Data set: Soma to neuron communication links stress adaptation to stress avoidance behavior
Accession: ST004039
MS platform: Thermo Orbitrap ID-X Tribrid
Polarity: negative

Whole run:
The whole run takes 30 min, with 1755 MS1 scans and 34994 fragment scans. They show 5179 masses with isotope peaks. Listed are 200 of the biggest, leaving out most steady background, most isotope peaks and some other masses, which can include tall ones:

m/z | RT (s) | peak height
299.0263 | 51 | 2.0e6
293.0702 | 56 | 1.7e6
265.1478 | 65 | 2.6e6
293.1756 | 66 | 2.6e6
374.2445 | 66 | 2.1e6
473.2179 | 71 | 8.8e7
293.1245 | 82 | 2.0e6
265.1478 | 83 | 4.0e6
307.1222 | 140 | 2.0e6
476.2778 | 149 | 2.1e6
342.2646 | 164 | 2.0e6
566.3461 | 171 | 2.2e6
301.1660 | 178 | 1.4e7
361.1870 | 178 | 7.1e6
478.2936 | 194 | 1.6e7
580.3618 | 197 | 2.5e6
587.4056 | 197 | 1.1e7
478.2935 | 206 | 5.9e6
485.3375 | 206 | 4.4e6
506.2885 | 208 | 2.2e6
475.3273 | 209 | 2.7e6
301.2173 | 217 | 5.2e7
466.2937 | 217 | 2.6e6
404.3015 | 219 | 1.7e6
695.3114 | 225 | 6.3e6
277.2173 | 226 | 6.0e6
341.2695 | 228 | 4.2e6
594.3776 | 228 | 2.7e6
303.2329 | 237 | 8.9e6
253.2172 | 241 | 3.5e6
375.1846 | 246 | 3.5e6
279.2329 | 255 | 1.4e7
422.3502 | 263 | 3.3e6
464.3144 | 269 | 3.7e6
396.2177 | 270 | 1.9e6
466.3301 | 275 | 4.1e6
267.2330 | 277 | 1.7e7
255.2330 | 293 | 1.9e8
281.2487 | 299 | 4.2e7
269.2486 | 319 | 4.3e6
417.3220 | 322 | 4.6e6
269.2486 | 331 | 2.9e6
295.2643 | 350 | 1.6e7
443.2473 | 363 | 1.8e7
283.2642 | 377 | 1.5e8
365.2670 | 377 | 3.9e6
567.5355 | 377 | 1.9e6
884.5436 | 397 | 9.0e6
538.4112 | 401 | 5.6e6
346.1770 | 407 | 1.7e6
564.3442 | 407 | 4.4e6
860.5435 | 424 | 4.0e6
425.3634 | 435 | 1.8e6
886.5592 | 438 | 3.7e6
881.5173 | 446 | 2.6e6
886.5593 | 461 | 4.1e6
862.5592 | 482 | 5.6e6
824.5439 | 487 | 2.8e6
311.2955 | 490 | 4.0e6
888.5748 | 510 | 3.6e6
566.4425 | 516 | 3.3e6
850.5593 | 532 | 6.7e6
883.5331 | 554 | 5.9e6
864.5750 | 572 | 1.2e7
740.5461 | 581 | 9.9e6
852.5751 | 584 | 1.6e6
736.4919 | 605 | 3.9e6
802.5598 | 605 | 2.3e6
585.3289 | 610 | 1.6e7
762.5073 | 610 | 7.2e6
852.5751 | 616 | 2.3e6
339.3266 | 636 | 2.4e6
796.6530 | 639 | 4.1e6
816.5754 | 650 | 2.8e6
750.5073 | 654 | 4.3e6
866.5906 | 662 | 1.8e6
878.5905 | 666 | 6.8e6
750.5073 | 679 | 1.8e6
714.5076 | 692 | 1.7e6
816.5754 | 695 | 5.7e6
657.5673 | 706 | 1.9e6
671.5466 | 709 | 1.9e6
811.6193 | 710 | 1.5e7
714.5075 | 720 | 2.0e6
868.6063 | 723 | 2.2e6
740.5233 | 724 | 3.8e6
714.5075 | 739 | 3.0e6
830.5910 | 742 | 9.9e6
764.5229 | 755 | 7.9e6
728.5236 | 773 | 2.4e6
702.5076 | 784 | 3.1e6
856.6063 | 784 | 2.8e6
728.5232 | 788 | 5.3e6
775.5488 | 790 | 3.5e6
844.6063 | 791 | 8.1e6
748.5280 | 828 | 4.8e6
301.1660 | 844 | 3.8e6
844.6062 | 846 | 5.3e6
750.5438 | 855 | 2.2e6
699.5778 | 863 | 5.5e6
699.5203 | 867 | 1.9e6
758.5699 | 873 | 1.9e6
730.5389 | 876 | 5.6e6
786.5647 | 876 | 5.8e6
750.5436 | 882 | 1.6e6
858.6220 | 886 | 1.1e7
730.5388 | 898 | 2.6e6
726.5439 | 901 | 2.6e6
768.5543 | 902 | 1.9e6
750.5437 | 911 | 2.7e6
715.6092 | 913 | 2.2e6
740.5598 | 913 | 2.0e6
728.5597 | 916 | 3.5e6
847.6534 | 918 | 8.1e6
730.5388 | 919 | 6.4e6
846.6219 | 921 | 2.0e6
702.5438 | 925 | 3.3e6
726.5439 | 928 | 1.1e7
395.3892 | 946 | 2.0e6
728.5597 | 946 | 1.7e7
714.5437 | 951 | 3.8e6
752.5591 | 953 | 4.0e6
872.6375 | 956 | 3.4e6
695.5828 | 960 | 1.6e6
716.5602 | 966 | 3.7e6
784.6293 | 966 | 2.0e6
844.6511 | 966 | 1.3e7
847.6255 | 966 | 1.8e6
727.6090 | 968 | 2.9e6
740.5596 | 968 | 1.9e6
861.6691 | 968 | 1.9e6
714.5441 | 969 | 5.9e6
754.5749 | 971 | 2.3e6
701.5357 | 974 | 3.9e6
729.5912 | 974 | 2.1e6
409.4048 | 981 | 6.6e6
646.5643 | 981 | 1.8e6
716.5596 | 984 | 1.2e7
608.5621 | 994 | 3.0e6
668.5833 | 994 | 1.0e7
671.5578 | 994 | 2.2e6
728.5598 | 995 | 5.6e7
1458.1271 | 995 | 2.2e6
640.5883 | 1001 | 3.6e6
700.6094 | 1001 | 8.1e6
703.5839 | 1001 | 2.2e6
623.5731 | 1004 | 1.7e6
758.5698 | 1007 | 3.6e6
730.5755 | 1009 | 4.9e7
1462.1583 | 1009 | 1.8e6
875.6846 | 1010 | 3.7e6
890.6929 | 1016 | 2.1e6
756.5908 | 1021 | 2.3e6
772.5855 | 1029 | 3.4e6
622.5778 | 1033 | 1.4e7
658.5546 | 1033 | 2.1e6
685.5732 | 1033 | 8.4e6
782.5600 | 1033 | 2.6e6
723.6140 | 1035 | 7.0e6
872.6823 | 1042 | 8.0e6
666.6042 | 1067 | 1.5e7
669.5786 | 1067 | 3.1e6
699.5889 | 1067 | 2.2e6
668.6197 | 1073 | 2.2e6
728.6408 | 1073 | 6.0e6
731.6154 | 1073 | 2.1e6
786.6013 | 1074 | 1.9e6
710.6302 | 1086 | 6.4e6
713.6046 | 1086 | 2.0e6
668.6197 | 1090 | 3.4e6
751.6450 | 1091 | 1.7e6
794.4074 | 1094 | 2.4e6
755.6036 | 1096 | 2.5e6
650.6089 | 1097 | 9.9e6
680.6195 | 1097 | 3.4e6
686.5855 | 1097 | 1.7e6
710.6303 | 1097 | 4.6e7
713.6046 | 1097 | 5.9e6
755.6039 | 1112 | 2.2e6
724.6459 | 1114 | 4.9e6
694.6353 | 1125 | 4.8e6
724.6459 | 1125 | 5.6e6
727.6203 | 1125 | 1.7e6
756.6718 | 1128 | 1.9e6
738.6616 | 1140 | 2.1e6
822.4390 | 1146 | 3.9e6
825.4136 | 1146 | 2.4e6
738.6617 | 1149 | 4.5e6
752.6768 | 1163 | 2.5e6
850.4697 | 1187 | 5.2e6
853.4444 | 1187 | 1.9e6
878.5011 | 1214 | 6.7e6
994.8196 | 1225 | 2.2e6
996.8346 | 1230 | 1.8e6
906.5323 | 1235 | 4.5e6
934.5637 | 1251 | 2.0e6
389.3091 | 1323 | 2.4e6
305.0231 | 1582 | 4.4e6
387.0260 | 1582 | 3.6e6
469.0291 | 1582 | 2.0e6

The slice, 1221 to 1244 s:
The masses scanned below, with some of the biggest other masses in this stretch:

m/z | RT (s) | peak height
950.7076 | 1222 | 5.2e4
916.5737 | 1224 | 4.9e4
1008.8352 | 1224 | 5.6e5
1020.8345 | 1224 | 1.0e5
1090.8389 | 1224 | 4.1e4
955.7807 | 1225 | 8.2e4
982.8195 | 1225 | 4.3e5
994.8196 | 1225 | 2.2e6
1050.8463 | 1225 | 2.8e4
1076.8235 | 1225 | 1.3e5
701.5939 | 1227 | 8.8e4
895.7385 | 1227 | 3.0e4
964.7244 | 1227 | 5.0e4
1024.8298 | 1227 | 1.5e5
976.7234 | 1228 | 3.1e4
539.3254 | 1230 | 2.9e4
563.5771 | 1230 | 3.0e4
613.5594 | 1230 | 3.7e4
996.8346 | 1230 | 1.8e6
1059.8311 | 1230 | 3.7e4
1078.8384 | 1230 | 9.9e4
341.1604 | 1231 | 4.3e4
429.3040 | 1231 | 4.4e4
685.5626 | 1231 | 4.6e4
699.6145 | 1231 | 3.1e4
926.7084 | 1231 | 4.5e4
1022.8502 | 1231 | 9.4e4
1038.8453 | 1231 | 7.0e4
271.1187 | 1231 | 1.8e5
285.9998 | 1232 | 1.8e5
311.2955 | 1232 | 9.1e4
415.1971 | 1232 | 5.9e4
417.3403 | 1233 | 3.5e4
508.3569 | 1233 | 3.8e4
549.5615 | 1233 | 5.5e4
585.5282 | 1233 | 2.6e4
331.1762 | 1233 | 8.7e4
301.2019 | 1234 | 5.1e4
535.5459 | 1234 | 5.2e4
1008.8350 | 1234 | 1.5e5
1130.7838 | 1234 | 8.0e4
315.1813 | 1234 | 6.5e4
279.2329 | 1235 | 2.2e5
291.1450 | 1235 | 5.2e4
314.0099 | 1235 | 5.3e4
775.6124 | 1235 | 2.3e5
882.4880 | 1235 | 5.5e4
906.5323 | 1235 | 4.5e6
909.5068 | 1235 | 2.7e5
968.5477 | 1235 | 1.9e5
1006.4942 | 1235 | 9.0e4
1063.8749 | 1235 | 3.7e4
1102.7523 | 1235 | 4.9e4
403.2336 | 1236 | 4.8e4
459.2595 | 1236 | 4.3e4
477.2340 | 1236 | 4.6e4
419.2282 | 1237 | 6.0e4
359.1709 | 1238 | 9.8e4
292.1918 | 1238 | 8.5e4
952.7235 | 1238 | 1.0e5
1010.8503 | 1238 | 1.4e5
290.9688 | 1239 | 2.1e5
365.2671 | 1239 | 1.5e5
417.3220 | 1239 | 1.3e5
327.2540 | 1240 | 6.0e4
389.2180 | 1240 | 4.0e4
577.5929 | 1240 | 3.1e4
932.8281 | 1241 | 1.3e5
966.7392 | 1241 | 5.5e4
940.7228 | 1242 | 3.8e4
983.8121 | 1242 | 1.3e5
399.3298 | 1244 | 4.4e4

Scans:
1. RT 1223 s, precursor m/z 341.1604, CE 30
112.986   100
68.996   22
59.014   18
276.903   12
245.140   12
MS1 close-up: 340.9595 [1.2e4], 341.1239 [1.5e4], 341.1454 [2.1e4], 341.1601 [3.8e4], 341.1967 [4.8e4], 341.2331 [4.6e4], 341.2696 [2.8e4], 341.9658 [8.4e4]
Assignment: Best ion formula, uncertain: C17H25O7-. Another ion of the same compound would help confirm this. Much of the strong signal is not assigned to this ion. The spectrum may be mixed.

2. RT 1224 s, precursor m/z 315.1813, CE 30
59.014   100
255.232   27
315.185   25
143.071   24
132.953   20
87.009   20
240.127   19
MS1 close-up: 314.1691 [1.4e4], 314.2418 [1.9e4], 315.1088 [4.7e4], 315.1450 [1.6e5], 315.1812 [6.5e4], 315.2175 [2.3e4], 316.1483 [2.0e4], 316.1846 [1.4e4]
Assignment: Best ion formula, uncertain: C16H27O6-. (p = 0.66) The spectrum may be mixed.
Peak formulas, by exact mass:
  59.014: C2H3O2-
  87.009: C3H3O3-
  143.071: C7H11O3-
  315.185: C16H27O6- (precursor)

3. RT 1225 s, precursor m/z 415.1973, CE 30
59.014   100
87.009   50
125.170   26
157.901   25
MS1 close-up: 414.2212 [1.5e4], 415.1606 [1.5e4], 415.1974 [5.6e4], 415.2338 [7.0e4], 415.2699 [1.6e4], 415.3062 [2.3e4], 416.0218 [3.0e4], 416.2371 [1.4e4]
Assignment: Best ion formula, uncertain: C20H31O9-. This scan alone may not settle the call. (p = 0.87) The spectrum may be mixed.
Peak formulas, by exact mass:
  59.014: C2H3O2-
  87.009: C3H3O3-

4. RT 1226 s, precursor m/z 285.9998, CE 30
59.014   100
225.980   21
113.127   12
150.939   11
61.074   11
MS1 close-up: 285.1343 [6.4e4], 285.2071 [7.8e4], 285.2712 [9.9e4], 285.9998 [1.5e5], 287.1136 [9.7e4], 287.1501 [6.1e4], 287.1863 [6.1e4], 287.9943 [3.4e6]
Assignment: Unknown. The spectrum may be mixed.

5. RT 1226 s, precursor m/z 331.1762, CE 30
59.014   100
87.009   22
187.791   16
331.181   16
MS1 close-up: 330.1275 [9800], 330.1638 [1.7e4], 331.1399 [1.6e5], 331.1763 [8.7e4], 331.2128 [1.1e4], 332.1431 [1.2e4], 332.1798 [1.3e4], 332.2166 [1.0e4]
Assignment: Best ion formula, uncertain: C16H27O7-. (p = 0.86) The spectrum may be mixed.
Peak formulas, by exact mass:
  59.014: C2H3O2-
  87.009: C3H3O3-

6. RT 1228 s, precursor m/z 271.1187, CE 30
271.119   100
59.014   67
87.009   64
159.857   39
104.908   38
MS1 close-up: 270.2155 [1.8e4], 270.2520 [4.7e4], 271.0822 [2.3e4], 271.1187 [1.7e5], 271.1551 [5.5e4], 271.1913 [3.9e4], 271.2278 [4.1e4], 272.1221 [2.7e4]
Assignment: Best ion formula, uncertain: C13H19O6-. (p = 0.63).
Peak formulas, by exact mass:
  59.014: C2H3O2-
  87.009: C3H3O3-
  271.119: C13H19O6- (precursor)

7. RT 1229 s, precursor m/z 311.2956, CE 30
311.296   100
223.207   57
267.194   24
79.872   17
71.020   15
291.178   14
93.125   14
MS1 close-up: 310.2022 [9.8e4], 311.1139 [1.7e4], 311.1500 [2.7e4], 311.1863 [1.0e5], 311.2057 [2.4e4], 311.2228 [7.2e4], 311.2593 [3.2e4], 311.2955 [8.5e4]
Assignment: Best ion formula, uncertain: C20H39O2-. The spectrum may be mixed.

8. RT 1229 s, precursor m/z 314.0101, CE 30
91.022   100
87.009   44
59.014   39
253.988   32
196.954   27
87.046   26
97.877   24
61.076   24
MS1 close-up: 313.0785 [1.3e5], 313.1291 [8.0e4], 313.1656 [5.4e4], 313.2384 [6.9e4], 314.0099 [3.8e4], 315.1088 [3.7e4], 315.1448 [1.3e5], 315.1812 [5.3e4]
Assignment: Unassigned. The spectrum may be mixed.

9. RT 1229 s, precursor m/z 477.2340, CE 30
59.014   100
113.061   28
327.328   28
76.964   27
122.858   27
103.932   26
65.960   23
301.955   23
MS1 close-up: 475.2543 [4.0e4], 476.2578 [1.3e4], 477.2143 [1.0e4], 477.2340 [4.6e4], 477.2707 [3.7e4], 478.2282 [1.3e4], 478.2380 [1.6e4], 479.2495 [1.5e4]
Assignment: Best ion formula, uncertain: C22H37O11-. This scan alone may not settle the call. Much of the strong signal is not assigned to this ion. The spectrum may be mixed.

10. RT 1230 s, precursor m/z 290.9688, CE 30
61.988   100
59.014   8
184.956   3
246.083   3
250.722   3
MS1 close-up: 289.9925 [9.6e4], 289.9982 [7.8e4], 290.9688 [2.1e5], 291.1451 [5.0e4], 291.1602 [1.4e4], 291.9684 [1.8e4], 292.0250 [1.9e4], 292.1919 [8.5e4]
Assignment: Tentative formulas, best first: C8H5Cl2N4O4- 0.22.

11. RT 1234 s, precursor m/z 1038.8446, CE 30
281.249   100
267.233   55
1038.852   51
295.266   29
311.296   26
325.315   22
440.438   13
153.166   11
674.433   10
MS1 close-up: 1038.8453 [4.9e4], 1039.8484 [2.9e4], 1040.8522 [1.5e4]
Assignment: Best ion formula, uncertain: C61H117NO9P-. (p = 0.59).
Peak formulas, by exact mass:
  153.166: C11H21-
  267.233: C17H31O2-
  281.249: C18H33O2-
  311.296: C20H39O2-
  1038.852: C61H117NO9P- (precursor)
Chance of each structure for C61H118NO9P [M-H]-:
  CCCCCCCC=CCCCCCCCC(=O)OCC(COP(=O)(O)OCCNC(=O)CCCCCCCCCCCCCCCCC)OC(=O)CCCCCCCCCCCCCCCCCCCC (in silico), p=7%
  CCCCCCCCC=CCCCCCCCC(=O)OCC(COP(=O)(O)OCCNC(=O)CCCCCCCCCCCCCCCCC)OC(=O)CCCCCCCCCCCCCCCCCCC, p=3%
  other, p=90%

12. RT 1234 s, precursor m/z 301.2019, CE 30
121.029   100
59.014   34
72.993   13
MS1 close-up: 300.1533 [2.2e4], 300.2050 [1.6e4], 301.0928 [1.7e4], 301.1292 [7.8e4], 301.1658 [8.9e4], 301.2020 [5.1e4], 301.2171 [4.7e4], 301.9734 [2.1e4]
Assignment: Best ion formula, uncertain: C16H29O5-. This scan alone may not settle the call. (p = 0.89) The spectrum may be mixed.
Peak formulas, by exact mass:
  59.014: C2H3O2-
  72.993: C2HO3-
  121.029: C7H5O2-

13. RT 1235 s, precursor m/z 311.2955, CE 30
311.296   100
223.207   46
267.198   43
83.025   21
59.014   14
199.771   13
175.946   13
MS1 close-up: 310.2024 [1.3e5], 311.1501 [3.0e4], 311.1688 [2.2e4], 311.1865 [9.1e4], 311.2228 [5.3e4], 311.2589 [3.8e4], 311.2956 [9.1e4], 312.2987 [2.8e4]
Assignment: Ion C20H39O2-, likely [M-H]- of C20H40O2; structure open. The spectrum may be mixed.

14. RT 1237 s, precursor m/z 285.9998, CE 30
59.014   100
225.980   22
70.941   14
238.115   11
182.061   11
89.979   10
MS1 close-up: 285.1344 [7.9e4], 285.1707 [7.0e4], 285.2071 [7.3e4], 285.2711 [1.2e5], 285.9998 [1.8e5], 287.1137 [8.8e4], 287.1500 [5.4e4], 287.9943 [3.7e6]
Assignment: Unassigned. The spectrum may be mixed.

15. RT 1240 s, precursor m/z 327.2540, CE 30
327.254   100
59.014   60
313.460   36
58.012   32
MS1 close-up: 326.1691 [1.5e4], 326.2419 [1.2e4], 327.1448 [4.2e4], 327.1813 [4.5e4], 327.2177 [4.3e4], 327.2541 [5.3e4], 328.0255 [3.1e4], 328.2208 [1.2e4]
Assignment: Best ion formula, uncertain: C19H35O4-. This scan alone may not settle the call. The spectrum may be mixed.

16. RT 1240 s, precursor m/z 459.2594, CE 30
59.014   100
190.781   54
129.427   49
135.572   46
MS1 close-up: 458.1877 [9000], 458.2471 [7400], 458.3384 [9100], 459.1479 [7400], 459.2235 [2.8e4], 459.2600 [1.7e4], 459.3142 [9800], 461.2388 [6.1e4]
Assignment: Best ion formula, uncertain: C23H39O9-. Another ion of the same compound would help confirm this. Much of the strong signal is not assigned to this ion. The spectrum may be mixed.

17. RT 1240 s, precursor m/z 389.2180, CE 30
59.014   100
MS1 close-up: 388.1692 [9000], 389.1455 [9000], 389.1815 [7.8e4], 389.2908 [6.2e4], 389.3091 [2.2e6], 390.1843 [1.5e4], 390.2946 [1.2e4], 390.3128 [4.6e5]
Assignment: The ion is C19H33O8-. (p = 0.95) The spectrum may be mixed.
Peak formulas, by exact mass:
  59.014: C2H3O2-

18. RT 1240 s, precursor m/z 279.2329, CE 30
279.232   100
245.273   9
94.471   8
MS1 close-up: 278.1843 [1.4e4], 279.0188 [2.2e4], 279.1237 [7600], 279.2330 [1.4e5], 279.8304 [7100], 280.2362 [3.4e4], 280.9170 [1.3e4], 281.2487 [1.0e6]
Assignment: Best ion formula, uncertain: C18H31O2-. This scan alone may not settle the call.

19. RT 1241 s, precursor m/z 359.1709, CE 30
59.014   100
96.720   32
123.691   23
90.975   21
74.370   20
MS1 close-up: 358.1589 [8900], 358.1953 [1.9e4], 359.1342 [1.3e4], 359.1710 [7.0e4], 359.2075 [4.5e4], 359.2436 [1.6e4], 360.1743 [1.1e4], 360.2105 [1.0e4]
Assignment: The ion is C17H27O8-. This scan alone may not settle the call. (p = 0.97) The spectrum may be mixed.
Peak formulas, by exact mass:
  59.014: C2H3O2-

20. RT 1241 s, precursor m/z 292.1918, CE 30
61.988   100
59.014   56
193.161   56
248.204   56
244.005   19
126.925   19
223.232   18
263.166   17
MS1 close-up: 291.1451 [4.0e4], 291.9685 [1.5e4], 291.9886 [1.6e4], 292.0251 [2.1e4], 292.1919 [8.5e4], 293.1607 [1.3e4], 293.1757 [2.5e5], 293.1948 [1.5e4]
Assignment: The ion is C17H26NO3-. This scan alone may not settle the call. (p = 0.94).
Peak formulas, by exact mass:
  59.014: C2H3O2-
  263.166: C16H23O3-

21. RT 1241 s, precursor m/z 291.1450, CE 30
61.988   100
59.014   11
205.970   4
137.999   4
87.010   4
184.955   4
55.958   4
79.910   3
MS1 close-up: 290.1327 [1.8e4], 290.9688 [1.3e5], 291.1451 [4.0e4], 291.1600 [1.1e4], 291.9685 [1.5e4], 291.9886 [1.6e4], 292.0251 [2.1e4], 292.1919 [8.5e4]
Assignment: The ion is C13H23O7-. Another ion of the same compound would help confirm this. Much of the strong signal is not assigned to this ion. The spectrum may be mixed.

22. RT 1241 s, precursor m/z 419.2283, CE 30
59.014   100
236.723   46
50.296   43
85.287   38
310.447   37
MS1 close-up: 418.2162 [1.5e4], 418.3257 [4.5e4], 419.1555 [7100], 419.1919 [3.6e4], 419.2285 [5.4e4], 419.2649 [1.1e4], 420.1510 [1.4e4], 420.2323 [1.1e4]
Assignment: Best ion formula, uncertain: C20H35O9-. This scan alone may not settle the call. Much of the strong signal is not assigned to this ion.

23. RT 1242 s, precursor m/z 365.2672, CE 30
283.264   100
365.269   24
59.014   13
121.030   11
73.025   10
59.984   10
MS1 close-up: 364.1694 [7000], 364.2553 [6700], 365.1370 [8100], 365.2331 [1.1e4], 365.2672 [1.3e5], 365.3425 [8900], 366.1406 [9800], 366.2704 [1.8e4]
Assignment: Tentative formulas, best first: C20H36F3O2- 0.19.

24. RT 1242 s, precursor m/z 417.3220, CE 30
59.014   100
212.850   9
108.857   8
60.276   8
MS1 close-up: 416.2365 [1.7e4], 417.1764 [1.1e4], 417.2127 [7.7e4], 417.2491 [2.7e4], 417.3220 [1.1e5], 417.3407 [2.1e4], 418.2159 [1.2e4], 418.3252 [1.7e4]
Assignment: The ion is C23H45O6-. (p = 0.90) The spectrum may be mixed.
Peak formulas, by exact mass:
  59.014: C2H3O2-

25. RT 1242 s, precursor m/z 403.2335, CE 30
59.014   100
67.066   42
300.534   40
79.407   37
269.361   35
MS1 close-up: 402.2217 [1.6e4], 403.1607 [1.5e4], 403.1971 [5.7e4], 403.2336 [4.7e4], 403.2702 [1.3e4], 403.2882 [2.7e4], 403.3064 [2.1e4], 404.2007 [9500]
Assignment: Best ion formula, uncertain: C20H35O8-. This scan alone may not settle the call. The spectrum may be mixed.

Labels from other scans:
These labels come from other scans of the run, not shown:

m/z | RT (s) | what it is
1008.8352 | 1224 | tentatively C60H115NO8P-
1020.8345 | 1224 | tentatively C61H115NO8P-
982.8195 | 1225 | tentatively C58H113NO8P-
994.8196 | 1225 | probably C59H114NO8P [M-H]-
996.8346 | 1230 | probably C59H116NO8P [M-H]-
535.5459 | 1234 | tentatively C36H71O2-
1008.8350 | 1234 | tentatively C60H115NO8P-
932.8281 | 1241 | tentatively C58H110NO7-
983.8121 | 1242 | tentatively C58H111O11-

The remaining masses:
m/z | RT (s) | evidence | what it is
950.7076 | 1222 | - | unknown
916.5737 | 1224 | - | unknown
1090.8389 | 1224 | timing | probably [M-H+CH3COONa]- of the molecule that gives 1008.8352 (tentatively C60H116NO8P)
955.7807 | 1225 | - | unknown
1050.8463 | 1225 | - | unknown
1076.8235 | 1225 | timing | probably [M-H+CH3COONa]- of the molecule that gives 994.8196 (C59H114NO8P)
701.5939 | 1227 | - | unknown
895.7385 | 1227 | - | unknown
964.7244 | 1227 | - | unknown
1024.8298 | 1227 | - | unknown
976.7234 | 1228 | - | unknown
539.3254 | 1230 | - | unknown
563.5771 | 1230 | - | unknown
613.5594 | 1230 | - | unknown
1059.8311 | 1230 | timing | probably [M+NO3]- of the molecule that gives 996.8346 (C59H116NO8P)
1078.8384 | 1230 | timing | probably [M-H+CH3COONa]- of the molecule that gives 996.8346 (C59H116NO8P)
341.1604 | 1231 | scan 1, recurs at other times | tentatively C17H25O7- (the spectrum may be mixed) (perhaps background, or a peak's tail)
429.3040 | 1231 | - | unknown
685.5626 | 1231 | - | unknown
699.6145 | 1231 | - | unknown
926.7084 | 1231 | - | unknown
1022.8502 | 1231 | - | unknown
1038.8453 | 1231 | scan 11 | tentatively C61H117NO9P-
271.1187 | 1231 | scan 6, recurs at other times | tentatively C13H19O6- (perhaps background, or a peak's tail)
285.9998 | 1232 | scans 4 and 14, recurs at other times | unknown (perhaps background, or a peak's tail)
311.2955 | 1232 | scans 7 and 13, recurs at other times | probably C20H40O2 [M-H]- (the spectrum may be mixed) (perhaps background, or a peak's tail)
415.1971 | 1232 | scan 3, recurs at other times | tentatively C20H31O9- (the spectrum may be mixed) (perhaps background, or a peak's tail)
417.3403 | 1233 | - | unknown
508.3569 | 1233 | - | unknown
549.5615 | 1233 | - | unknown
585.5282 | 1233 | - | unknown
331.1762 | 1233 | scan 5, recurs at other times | tentatively C16H27O7- (the spectrum may be mixed) (perhaps background, or a peak's tail)
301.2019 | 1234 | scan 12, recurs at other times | tentatively C16H29O5- (the spectrum may be mixed) (perhaps background, or a peak's tail)
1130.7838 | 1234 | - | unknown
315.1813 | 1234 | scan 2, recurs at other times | tentatively C16H27O6- (the spectrum may be mixed) (perhaps background, or a peak's tail)
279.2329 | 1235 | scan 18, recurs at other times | tentatively C18H31O2- (perhaps background, or a peak's tail)
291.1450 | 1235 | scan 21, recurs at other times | probably C13H23O7- (the spectrum may be mixed) (perhaps background, or a peak's tail)
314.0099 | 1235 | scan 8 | unknown
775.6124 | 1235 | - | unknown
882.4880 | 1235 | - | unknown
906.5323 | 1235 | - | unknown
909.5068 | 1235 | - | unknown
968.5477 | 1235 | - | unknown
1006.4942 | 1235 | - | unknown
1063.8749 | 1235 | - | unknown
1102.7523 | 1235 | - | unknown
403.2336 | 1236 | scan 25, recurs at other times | tentatively C20H35O8- (the spectrum may be mixed) (perhaps background, or a peak's tail)
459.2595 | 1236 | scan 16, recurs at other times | tentatively C23H39O9- (the spectrum may be mixed) (perhaps background, or a peak's tail)
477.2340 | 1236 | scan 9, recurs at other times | tentatively C22H37O11- (the spectrum may be mixed) (perhaps background, or a peak's tail)
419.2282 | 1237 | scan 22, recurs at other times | tentatively C20H35O9- (the spectrum may be mixed) (perhaps background, or a peak's tail)
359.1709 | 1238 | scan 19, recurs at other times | probably C17H27O8- (the spectrum may be mixed) (perhaps background, or a peak's tail)
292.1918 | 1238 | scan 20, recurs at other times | probably C17H26NO3- (perhaps background, or a peak's tail)
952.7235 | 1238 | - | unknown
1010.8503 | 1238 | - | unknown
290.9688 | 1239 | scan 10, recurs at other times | unknown (perhaps background, or a peak's tail)
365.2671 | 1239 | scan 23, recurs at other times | unknown (perhaps background, or a peak's tail)
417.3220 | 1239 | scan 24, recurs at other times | C23H45O6- (the spectrum may be mixed) (perhaps background, or a peak's tail)
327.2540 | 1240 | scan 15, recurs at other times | tentatively C19H35O4- (the spectrum may be mixed) (perhaps background, or a peak's tail)
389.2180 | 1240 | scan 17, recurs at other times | C19H33O8- (the spectrum may be mixed) (perhaps background, or a peak's tail)
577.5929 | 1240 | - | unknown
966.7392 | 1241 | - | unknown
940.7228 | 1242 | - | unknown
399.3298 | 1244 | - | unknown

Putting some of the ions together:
- At 1224 s, 2 masses probably come from one molecule, C60H116NO8P: 1008.8352 [M-H]- and 1090.8389 [M-H+CH3COONa]-.
- At 1225 s, 2 masses probably come from one molecule, C59H114NO8P: 994.8196 [M-H]- and 1076.8235 [M-H+CH3COONa]-.
- At 1230 s, 3 masses probably come from one molecule, C59H116NO8P: 996.8346 [M-H]-, 1059.8311 [M+NO3]- and 1078.8384 [M-H+CH3COONa]-.